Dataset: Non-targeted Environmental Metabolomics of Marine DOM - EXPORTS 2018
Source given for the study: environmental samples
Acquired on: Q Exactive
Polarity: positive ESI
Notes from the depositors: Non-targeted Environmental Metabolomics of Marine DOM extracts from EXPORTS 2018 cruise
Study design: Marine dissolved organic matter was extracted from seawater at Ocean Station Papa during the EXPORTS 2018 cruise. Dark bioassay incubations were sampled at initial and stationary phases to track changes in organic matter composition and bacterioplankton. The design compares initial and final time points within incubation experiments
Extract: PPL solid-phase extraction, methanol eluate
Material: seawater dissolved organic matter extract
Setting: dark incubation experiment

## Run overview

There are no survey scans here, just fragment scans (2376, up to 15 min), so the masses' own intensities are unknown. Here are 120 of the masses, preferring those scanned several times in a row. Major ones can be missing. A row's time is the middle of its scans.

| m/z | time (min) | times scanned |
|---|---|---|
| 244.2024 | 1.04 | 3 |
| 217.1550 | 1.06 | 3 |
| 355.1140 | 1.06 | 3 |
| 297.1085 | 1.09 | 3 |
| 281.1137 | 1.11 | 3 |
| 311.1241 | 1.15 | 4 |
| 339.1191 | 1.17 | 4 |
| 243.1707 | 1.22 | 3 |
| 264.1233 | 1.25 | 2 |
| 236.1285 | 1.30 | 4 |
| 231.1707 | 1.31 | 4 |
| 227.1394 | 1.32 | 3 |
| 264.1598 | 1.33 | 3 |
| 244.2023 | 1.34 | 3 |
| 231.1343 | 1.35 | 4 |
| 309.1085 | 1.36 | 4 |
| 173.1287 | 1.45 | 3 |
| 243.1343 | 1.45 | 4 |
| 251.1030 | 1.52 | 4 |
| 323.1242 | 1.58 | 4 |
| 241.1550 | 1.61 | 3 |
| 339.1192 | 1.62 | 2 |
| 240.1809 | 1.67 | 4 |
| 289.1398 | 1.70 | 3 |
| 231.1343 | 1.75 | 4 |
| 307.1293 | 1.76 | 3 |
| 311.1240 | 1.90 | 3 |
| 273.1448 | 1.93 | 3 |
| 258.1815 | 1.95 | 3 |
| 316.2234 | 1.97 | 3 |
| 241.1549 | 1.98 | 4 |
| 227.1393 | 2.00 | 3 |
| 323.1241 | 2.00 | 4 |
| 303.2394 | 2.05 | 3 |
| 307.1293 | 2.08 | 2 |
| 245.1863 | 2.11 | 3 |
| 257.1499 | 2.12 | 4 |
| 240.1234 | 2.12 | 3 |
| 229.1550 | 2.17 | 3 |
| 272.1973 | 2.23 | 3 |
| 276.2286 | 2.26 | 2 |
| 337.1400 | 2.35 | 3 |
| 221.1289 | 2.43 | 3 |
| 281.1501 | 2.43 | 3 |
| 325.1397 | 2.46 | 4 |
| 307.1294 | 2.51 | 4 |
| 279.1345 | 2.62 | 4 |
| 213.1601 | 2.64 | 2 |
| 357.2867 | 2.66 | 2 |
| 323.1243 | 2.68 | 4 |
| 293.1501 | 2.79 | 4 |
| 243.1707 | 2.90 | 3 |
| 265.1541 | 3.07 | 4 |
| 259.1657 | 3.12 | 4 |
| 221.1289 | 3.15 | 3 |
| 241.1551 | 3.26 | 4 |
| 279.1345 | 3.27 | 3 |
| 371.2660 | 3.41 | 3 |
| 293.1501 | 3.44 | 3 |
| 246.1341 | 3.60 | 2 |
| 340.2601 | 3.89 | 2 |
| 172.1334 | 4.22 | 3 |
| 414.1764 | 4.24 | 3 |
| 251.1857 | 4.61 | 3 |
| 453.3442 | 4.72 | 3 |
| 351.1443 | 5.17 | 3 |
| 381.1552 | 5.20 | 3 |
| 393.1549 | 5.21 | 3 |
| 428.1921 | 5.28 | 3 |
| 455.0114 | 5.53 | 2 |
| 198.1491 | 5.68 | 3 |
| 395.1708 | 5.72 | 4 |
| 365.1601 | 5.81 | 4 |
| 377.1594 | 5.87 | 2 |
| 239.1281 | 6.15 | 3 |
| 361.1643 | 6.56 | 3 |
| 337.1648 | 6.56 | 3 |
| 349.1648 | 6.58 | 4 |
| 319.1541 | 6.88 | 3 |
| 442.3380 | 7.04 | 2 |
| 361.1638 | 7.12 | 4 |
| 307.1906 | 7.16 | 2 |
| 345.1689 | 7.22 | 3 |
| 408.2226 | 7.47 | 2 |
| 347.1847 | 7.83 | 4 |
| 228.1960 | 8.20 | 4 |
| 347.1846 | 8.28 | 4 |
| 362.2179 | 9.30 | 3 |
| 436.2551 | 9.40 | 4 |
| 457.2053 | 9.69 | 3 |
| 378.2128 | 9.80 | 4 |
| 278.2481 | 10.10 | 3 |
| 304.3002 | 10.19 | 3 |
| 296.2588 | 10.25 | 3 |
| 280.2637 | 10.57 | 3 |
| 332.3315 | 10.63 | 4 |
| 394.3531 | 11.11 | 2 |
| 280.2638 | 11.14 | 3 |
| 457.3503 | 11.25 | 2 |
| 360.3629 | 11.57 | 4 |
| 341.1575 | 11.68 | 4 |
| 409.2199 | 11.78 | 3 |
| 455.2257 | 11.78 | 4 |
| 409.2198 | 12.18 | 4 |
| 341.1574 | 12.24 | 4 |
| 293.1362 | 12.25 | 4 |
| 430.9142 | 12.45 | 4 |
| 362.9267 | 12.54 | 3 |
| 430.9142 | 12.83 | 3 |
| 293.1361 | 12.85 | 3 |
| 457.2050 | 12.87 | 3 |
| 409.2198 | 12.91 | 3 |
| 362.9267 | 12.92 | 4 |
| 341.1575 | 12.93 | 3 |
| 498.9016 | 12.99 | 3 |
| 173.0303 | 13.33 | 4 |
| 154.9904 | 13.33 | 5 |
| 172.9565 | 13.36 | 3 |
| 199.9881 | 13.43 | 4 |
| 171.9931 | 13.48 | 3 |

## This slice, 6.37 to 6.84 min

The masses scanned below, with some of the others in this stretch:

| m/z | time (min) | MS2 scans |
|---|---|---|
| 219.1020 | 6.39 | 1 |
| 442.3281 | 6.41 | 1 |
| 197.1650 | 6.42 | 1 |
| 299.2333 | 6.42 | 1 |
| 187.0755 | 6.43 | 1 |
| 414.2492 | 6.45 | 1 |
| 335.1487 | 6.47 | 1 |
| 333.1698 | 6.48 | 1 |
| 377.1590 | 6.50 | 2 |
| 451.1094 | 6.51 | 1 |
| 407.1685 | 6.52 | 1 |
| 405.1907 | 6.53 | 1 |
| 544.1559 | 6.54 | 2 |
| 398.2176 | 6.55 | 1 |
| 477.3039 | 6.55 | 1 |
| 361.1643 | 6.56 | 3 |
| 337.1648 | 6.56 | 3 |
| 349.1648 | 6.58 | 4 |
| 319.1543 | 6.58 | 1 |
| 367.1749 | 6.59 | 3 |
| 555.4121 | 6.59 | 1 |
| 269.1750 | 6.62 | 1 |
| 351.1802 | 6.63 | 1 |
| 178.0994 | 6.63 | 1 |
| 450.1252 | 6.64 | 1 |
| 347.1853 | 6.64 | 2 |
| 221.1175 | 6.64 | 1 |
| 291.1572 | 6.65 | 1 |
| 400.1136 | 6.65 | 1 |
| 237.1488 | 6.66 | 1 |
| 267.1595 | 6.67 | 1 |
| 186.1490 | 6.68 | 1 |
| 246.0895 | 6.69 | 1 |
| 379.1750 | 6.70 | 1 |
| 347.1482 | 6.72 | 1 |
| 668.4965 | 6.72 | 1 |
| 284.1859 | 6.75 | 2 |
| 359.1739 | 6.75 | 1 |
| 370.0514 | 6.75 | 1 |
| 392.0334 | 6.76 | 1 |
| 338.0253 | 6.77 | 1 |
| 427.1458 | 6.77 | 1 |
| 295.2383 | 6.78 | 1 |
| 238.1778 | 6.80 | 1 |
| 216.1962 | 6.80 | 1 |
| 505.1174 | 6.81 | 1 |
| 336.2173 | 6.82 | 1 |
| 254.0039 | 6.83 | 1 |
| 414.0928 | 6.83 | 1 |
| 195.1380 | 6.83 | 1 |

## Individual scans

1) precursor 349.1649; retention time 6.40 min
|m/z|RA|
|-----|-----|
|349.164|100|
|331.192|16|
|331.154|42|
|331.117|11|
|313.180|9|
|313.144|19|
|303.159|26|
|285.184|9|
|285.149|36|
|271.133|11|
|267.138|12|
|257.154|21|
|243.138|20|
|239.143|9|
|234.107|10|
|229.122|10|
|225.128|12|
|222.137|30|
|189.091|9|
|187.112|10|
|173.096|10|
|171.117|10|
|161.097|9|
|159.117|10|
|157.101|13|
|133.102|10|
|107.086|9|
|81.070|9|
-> C19H25O6+; most likely C19H24O6 as [M+H]+. No structure assigned. Estimated probability 0.87.
Fragment ions:
- 81.070 C6H9+
- 107.086 C8H11+
- 133.102 C10H13+
- 157.101 C12H13+
- 159.117 C12H15+
- 161.097 C11H13O+
- 171.117 C13H15+
- 173.096 C12H13O+
- 187.112 C13H15O+
- 189.091 C12H13O2+
- 225.128 C16H17O+
- 229.122 C15H17O2+
- 239.143 C17H19O+
- 243.138 C16H19O2+
- 257.154 C17H21O2+ (C2H4O4 lost)
- 267.138 C18H19O2+
- 271.133 C17H19O3+ (C2H6O3 lost)
- 285.149 C18H21O3+ (CH2O2 + H2O lost)
- 303.159 C18H23O4+ (CH2O2 lost)
- 313.144 C19H21O4+ (2 H2O lost)
- 331.154 C19H23O5+ (H2O lost)
- 349.164 C19H25O6+ (precursor)

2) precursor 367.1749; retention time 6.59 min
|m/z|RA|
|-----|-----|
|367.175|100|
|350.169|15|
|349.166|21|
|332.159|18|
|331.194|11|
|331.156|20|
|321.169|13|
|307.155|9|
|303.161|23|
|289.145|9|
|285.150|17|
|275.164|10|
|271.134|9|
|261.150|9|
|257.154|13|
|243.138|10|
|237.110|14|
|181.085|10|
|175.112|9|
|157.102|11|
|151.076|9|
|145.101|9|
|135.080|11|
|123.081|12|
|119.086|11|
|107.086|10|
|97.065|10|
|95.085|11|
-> C19H27O7+; most likely C19H26O7 as [M+H]+. No structure assigned. Estimated probability 0.95.
Fragment ions:
- 95.085 C7H11+
- 97.065 C6H9O+
- 107.086 C8H11+
- 119.086 C9H11+
- 135.080 C9H11O+
- 145.101 C11H13+
- 151.076 C9H11O2+
- 157.102 C12H13+
- 175.112 C12H15O+
- 243.138 C16H19O2+
- 257.154 C17H21O2+
- 275.164 C17H23O3+ (C2H4O4 lost)
- 321.169 C18H25O5+ (CH2O2 lost)
- 367.175 C19H27O7+ (precursor)

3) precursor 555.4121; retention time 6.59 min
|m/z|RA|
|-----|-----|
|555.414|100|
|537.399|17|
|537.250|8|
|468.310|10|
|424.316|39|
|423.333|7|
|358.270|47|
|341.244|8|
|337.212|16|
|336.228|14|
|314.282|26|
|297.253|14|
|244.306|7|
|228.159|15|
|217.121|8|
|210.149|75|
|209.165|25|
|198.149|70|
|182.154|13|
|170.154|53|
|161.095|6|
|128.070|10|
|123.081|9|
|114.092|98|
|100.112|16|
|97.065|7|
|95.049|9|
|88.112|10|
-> C29H55N4O6+; most likely C29H54N4O6 as [M+H]+. No structure assigned. Estimated probability 0.97. Likely class: Fatty Acyls.
Fragment ions:
- 88.112 C5H14N+
- 95.049 C6H7O+
- 97.065 C6H9O+
- 100.112 C6H14N+
- 114.092 C6H12NO+
- 128.070 C6H10NO2+
- 170.154 C10H20NO+
- 182.154 C11H20NO+
- 198.149 C11H20NO2+
- 209.165 C12H21N2O+
- 210.149 C12H20NO2+
- 228.159 C12H22NO3+
- 336.228 C18H30N3O3+
- 337.212 C18H29N2O4+
- 341.244 C18H33N2O4+
- 358.270 C18H36N3O4+
- 423.333 C23H43N4O3+
- 424.316 C23H42N3O4+
- 555.414 C29H55N4O6+ (precursor)

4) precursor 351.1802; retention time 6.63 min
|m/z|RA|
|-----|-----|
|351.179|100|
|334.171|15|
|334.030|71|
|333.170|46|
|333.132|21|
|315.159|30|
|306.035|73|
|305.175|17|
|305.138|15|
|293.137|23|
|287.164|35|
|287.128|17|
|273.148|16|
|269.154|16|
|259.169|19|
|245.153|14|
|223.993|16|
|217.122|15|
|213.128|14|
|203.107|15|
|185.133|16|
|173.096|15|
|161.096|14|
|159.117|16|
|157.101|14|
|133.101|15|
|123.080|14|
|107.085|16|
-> Best ion formula, uncertain: C19H27O6+. Estimated probability 0.90.
Fragment ions:
- 107.085 C8H11+
- 133.101 C10H13+
- 157.101 C12H13+
- 159.117 C12H15+
- 161.096 C11H13O+
- 173.096 C12H13O+
- 185.133 C14H17+
- 203.107 C13H15O2+
- 213.128 C15H17O+
- 217.122 C14H17O2+
- 245.153 C16H21O2+
- 259.169 C17H23O2+ (C2H4O4 lost)
- 269.154 C18H21O2+
- 273.148 C17H21O3+ (C2H6O3 lost)
- 287.128 C17H19O4+
- 287.164 C18H23O3+ (CH2O2 + H2O lost)
- 305.138 C17H21O5+ (C2H6O lost)
- 305.175 C18H25O4+ (CH2O2 lost)
- 315.159 C19H23O4+ (2 H2O lost)
- 333.170 C19H25O5+ (H2O lost)
- 351.179 C19H27O6+ (precursor)
Possible structures for C19H26O6 [M+H]+ (probability):
- eurycomalide A, CC1CC(O)C(O)C2(C)C1=CC(=O)C1(C)C3C(=O)OC(C3C)C(O)C21 0.13
- something else 0.87

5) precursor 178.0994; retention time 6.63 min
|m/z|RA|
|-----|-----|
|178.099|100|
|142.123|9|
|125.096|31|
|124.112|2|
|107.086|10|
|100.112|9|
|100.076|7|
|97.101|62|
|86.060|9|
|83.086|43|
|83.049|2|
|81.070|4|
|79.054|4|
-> [M+H]+ of C8H16ClNO; best candidate, uncertain: 8-chlorooctanamide, NC(=O)CCCCCCCCl. Estimated probability 0.64. Likely class: Fatty Acyls.
Fragment ions:
- 79.054 C6H7+
- 81.070 C6H9+
- 83.086 C6H11+ (C2H6ClNO lost)
- 86.060 C4H8NO+ (C4H9Cl lost)
- 97.101 C7H13+ (CH4ClNO lost)
- 100.076 C5H10NO+ (C3H7Cl lost)
- 100.112 C6H14N+ (C2H3ClO lost)
- 142.123 C8H16NO+ (HCl lost)
- 178.099 C8H17ClNO+ (precursor)
Possible structures for C8H16ClNO [M+H]+ (probability):
- 8-chlorooctanamide, NC(=O)CCCCCCCCl 0.64
- something else 0.36

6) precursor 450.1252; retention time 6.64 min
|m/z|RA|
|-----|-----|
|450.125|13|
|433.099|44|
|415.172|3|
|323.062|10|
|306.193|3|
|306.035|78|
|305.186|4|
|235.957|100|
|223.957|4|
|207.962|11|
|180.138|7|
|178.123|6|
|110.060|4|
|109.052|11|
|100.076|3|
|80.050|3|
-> Neutral losses: NH3 to 433.099. Tentative formulas, best first: C21H25ClN3O4S+ 0.66. If C21H25ClN3O4S+: assigned ions: 433.099 C21H22ClN2O4S+, 323.062 C15H16ClN2O2S+, 306.035 C15H13ClNO2S+, 180.138 C11H18NO+, 178.123 C11H16NO+, 109.052 C3H10ClN2+. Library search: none.

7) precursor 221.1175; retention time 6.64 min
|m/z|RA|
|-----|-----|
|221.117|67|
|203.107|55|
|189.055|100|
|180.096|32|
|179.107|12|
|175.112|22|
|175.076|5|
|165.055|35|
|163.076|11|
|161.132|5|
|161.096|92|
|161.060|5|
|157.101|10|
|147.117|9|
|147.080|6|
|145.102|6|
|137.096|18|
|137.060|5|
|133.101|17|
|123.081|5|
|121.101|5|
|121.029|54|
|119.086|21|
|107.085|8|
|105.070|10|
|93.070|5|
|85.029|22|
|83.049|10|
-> C13H17O3+; most likely C13H16O3 as [M+H]+. No structure assigned. Estimated probability 0.84.
Fragment ions:
- 83.049 C5H7O+
- 85.029 C4H5O2+
- 93.070 C7H9+
- 105.070 C8H9+
- 107.085 C8H11+
- 119.086 C9H11+
- 121.029 C7H5O2+
- 121.101 C9H13+
- 133.101 C10H13+ (C3H4O3 lost)
- 137.060 C8H9O2+ (C5H8O lost)
- 137.096 C9H13O+ (C4H4O2 lost)
- 145.102 C11H13+ (C2H4O3 lost)
- 147.080 C10H11O+ (C3H6O2 lost)
- 147.117 C11H15+ (C2H2O3 lost)
- 157.101 C12H13+ (CH2O2 + H2O lost)
- 161.060 C10H9O2+ (C3H8O lost)
- 161.096 C11H13O+ (C2H4O2 lost)
- 163.076 C10H11O2+ (C3H6O lost)
- 165.055 C9H9O3+ (C4H8 lost)
- 175.076 C11H11O2+ (C2H6O lost)
- 175.112 C12H15O+ (CH2O2 lost)
- 179.107 C11H15O2+ (C2H2O lost)
- 203.107 C13H15O2+ (H2O lost)
- 221.117 C13H17O3+ (precursor)

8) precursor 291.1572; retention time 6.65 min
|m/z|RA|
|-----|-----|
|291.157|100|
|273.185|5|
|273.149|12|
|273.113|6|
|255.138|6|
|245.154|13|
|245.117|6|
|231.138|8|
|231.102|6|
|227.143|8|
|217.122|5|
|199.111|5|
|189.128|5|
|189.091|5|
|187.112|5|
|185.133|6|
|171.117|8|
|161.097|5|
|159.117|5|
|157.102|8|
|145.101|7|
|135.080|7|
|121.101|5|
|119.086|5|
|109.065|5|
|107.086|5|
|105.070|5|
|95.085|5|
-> Best ion formula, uncertain: C15H24NaO4+. Estimated probability 0.73.
Fragment ions:
- 95.085 C7H11+
- 105.070 C8H9+
- 107.086 C8H11+
- 109.065 C7H9O+
- 119.086 C9H11+
- 121.101 C9H13+
- 135.080 C9H11O+
- 145.101 C11H13+
- 157.102 C12H13+
- 159.117 C12H15+
- 161.097 C11H13O+
- 171.117 C13H15+
- 185.133 C14H17+
- 187.112 C13H15O+
- 189.091 C12H13O2+
- 189.128 C13H17O+
- 199.111 C14H15O+
- 217.122 C14H17O2+
- 231.138 C15H19O2+
- 291.157 C15H24NaO4+ (precursor)

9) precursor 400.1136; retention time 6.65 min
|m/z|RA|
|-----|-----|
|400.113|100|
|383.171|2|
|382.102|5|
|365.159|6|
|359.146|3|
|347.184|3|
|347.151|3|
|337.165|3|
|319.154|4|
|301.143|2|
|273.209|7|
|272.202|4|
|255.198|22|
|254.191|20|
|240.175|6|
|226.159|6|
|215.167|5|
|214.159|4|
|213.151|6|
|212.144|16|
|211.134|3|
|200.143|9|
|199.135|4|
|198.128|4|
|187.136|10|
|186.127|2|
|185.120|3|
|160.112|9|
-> Fragments with one fitting formula: 160.112 C11H14N+. No formula scored well. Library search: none.

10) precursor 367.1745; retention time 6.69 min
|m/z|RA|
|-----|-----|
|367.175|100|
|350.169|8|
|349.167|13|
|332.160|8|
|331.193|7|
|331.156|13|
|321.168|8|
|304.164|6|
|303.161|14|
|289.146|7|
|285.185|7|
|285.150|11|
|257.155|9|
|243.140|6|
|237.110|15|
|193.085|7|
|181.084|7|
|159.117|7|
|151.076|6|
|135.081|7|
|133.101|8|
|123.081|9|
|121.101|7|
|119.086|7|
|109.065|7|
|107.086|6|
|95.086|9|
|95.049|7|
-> C19H27O7+; most likely C19H26O7 as [M+H]+. No structure assigned. Estimated probability 0.95.
Fragment ions:
- 95.049 C6H7O+
- 95.086 C7H11+
- 107.086 C8H11+
- 109.065 C7H9O+
- 119.086 C9H11+
- 121.101 C9H13+
- 133.101 C10H13+
- 135.081 C9H11O+
- 151.076 C9H11O2+
- 159.117 C12H15+
- 193.085 C11H13O3+
- 285.150 C18H21O3+
- 367.175 C19H27O7+ (precursor)

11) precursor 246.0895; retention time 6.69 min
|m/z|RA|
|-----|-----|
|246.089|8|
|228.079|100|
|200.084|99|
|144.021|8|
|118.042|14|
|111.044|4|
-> Neutral losses: H2O to 228.079, CH2O2 to 200.084. Tentative formulas, best first: C10H17NO4P+ 0.51; C11H17ClNO3+ 0.42. Top candidate: [M+H]+ of C10H16NO4P. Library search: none.

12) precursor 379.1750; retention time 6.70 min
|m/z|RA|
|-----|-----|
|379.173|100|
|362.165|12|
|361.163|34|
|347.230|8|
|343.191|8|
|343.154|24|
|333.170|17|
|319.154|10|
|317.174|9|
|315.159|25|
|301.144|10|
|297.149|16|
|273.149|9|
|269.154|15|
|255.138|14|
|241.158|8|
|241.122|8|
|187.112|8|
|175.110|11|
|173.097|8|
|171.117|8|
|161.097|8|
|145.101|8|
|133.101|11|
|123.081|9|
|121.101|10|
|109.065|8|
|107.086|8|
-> Neutral losses: 2 H2O to 343.154, CH2O2 to 333.170, C2H4O2 to 319.154, CH2O2 + H2O to 315.159. Fragments with one fitting formula: 171.117 C13H15+, 145.101 C11H13+, 133.101 C10H13+, 121.101 C9H13+, 109.065 C7H9O+, 107.086 C8H11+. No formula scored well. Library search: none.

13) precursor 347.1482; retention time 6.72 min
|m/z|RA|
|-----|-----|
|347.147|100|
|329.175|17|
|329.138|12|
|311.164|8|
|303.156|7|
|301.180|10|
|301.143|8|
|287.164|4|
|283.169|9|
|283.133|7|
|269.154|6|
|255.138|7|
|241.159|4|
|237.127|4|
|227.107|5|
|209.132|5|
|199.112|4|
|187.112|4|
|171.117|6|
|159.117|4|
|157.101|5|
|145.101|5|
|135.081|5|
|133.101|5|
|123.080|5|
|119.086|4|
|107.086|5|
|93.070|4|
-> Best ion formula, uncertain: C17H24NaO6+. Estimated probability 0.66.
Fragment ions:
- 93.070 C7H9+
- 107.086 C8H11+
- 119.086 C9H11+
- 133.101 C10H13+
- 135.081 C9H11O+
- 145.101 C11H13+
- 157.101 C12H13+
- 159.117 C12H15+
- 171.117 C13H15+
- 187.112 C13H15O+
- 199.112 C14H15O+
- 209.132 C16H17+
- 227.107 C15H15O2+
- 255.138 C17H19O2+
- 303.156 C16H24NaO4+ (CO2 lost)
- 347.147 C17H24NaO6+ (precursor)

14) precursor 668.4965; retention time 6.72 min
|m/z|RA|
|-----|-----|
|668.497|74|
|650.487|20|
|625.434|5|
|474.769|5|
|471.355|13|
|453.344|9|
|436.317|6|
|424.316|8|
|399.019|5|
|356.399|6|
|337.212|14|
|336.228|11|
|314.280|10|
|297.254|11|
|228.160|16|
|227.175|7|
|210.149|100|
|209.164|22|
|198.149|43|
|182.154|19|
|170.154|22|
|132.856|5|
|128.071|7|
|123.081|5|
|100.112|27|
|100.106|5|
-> C35H66N5O7+; most likely C35H65N5O7 as [M+H]+. No structure assigned. Estimated probability 0.95. Likely class: Fatty Acyls.
Fragment ions:
- 100.112 C6H14N+
- 128.071 C6H10NO2+
- 170.154 C10H20NO+
- 182.154 C11H20NO+
- 198.149 C11H20NO2+
- 209.164 C12H21N2O+
- 210.149 C12H20NO2+
- 227.175 C12H23N2O2+
- 228.160 C12H22NO3+
- 297.254 C17H33N2O2+
- 314.280 C17H36N3O2+
- 336.228 C18H30N3O3+
- 337.212 C18H29N2O4+
- 356.399 C22H50N3+
- 436.317 C24H42N3O4+
- 453.344 C24H45N4O4+
- 471.355 C24H47N4O5+
- 650.487 C35H64N5O6+ (H2O lost)
- 668.497 C35H66N5O7+ (precursor)

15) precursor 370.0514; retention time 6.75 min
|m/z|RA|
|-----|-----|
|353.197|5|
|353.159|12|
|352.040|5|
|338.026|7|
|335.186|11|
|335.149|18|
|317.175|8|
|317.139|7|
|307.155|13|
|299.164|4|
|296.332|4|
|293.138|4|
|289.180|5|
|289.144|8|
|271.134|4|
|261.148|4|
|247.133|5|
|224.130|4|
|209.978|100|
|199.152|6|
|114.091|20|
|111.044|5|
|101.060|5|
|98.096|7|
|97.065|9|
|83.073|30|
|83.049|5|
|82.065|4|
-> Reads as metal adduct ion. Estimated probability 0.50.

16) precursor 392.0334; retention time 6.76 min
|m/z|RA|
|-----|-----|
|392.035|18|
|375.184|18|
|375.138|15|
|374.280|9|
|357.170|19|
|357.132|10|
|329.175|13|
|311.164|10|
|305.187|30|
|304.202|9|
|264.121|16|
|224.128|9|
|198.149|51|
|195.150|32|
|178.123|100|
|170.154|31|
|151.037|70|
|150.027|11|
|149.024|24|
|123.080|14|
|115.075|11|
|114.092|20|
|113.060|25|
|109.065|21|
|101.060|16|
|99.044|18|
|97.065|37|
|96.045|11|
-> Fragments with one fitting formula: 170.154 C10H20NO+, 115.075 C6H11O2+, 114.092 C6H12NO+, 113.060 C6H9O2+, 109.065 C7H9O+, 101.060 C5H9O2+, 99.044 C5H7O2+, 97.065 C6H9O+, 96.045 C5H6NO+. No formula scored well. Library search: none.

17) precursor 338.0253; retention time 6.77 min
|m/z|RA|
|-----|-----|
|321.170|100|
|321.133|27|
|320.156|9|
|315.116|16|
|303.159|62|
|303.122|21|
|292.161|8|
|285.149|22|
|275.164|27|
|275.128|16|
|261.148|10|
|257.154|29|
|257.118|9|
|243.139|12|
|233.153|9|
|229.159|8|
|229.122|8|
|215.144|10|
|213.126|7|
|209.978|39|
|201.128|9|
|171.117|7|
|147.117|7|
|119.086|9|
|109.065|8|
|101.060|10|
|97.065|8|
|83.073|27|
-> Fragments with one fitting formula: 119.086 C9H11+, 109.065 C7H9O+, 101.060 C5H9O2+, 97.065 C6H9O+. No formula scored well. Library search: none.

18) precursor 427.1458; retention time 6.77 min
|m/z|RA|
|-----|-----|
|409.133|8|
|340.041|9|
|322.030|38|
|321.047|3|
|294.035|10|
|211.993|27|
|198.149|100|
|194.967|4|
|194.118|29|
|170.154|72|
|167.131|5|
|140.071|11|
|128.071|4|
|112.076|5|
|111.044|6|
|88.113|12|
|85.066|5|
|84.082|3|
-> Fragments with one fitting formula: 170.154 C10H20NO+, 140.071 C7H10NO2+, 111.044 C6H7O2+. No formula scored well. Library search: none.

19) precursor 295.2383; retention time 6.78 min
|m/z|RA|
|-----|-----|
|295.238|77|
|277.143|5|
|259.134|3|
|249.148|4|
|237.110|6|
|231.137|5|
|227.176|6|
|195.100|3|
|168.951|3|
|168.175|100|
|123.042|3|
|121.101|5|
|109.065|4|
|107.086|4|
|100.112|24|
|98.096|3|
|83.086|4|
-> Composition C17H31N2O2+; not identified further. Estimated probability 0.97.
Fragment ions:
- 100.112 C6H14N+
- 107.086 C8H11+
- 109.065 C7H9O+
- 121.101 C9H13+
- 168.175 C11H22N+
- 227.176 C12H23N2O2+ (C5H8 lost)
- 295.238 C17H31N2O2+ (precursor)

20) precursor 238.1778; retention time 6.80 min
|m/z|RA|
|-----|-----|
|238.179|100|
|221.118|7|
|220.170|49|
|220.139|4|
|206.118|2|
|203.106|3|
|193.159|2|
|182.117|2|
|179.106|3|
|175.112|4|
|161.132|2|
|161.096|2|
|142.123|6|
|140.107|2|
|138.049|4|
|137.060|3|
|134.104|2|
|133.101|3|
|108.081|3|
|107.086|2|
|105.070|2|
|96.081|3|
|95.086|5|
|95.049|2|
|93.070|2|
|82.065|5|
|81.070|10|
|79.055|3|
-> Composition C12H25NNaO2+; not identified further. Another ion of the same compound would help confirm this.

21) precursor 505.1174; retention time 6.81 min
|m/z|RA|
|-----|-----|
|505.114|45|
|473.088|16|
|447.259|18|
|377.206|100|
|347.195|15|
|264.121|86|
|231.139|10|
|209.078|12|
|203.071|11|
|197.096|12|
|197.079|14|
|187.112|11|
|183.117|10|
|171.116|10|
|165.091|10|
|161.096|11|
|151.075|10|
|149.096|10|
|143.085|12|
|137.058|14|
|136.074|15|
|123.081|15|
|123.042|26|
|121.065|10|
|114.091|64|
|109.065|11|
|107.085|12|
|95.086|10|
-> Fragments with one fitting formula: 165.091 C10H13O2+, 161.096 C11H13O+, 149.096 C10H13O+, 143.085 C11H11+, 121.065 C8H9O+, 114.091 C6H12NO+, 109.065 C7H9O+, 107.085 C8H11+, 95.086 C7H11+. No formula scored well. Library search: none.

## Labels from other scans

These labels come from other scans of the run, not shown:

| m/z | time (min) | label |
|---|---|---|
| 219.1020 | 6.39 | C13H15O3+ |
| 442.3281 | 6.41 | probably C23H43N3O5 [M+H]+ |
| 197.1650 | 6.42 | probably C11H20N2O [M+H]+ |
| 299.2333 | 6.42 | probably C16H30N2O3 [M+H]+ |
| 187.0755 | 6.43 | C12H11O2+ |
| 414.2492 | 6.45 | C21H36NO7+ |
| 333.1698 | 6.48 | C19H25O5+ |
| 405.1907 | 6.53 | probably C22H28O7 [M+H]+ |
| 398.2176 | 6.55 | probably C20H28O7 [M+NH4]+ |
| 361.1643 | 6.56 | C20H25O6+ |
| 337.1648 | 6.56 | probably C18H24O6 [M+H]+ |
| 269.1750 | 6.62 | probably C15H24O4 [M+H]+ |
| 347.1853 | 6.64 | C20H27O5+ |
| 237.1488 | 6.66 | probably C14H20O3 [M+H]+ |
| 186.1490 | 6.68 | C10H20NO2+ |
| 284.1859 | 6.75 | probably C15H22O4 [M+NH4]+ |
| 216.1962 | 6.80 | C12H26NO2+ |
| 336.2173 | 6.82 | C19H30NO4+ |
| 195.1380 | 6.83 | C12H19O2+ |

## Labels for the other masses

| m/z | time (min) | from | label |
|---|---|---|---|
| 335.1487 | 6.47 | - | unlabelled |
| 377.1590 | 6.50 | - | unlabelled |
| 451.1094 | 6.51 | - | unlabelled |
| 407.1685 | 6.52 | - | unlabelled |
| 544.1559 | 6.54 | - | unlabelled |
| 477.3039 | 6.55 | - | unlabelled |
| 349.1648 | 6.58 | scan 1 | probably C19H24O6 [M+H]+ |
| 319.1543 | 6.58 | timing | probably [M+H-H2O]+ of the molecule that gives 337.1648 (C18H24O6) |
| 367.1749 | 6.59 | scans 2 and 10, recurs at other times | probably C19H26O7 [M+H]+ (perhaps background, or a peak's tail) |
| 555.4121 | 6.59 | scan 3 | probably C29H54N4O6 [M+H]+ |
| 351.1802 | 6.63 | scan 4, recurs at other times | tentatively C19H27O6+ (perhaps background, or a peak's tail) |
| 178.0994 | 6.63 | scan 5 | tentatively 8-chlorooctanamide, C8H16ClNO [M+H]+ |
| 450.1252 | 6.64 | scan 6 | unlabelled |
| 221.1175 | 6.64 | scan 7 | probably C13H16O3 [M+H]+ |
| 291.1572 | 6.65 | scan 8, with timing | probably [M+Na]+ of the molecule that gives 269.1750 (C15H24O4) |
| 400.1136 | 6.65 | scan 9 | unlabelled |
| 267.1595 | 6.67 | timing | probably [M+H]+ of the molecule that gives 284.1859 (C15H22O4) |
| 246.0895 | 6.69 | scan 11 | unlabelled |
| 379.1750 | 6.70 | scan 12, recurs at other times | unlabelled (perhaps background, or a peak's tail) |
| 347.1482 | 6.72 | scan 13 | tentatively C17H24NaO6+ |
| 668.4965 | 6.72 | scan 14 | probably C35H65N5O7 [M+H]+ |
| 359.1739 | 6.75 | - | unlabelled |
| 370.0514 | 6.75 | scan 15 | probably a metal adduct ion |
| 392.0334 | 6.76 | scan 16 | unlabelled |
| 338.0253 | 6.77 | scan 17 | unlabelled |
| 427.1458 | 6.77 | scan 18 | unlabelled |
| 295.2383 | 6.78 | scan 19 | C17H31N2O2+ |
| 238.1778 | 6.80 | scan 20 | probably C12H25NNaO2+ |
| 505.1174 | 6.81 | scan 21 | unlabelled |
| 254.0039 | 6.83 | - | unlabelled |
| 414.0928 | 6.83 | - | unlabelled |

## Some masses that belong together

- At 6.56 min, 2 masses probably come from one molecule, C18H24O6: 337.1648 [M+H]+ and 319.1543 [M+H-H2O]+.
- At 6.62 min, 2 masses probably come from one molecule, C15H24O4: 269.1750 [M+H]+ and 291.1572 [M+Na]+.
- At 6.75 min, 2 masses probably come from one molecule, C15H22O4: 284.1859 [M+NH4]+ and 267.1595 [M+H]+.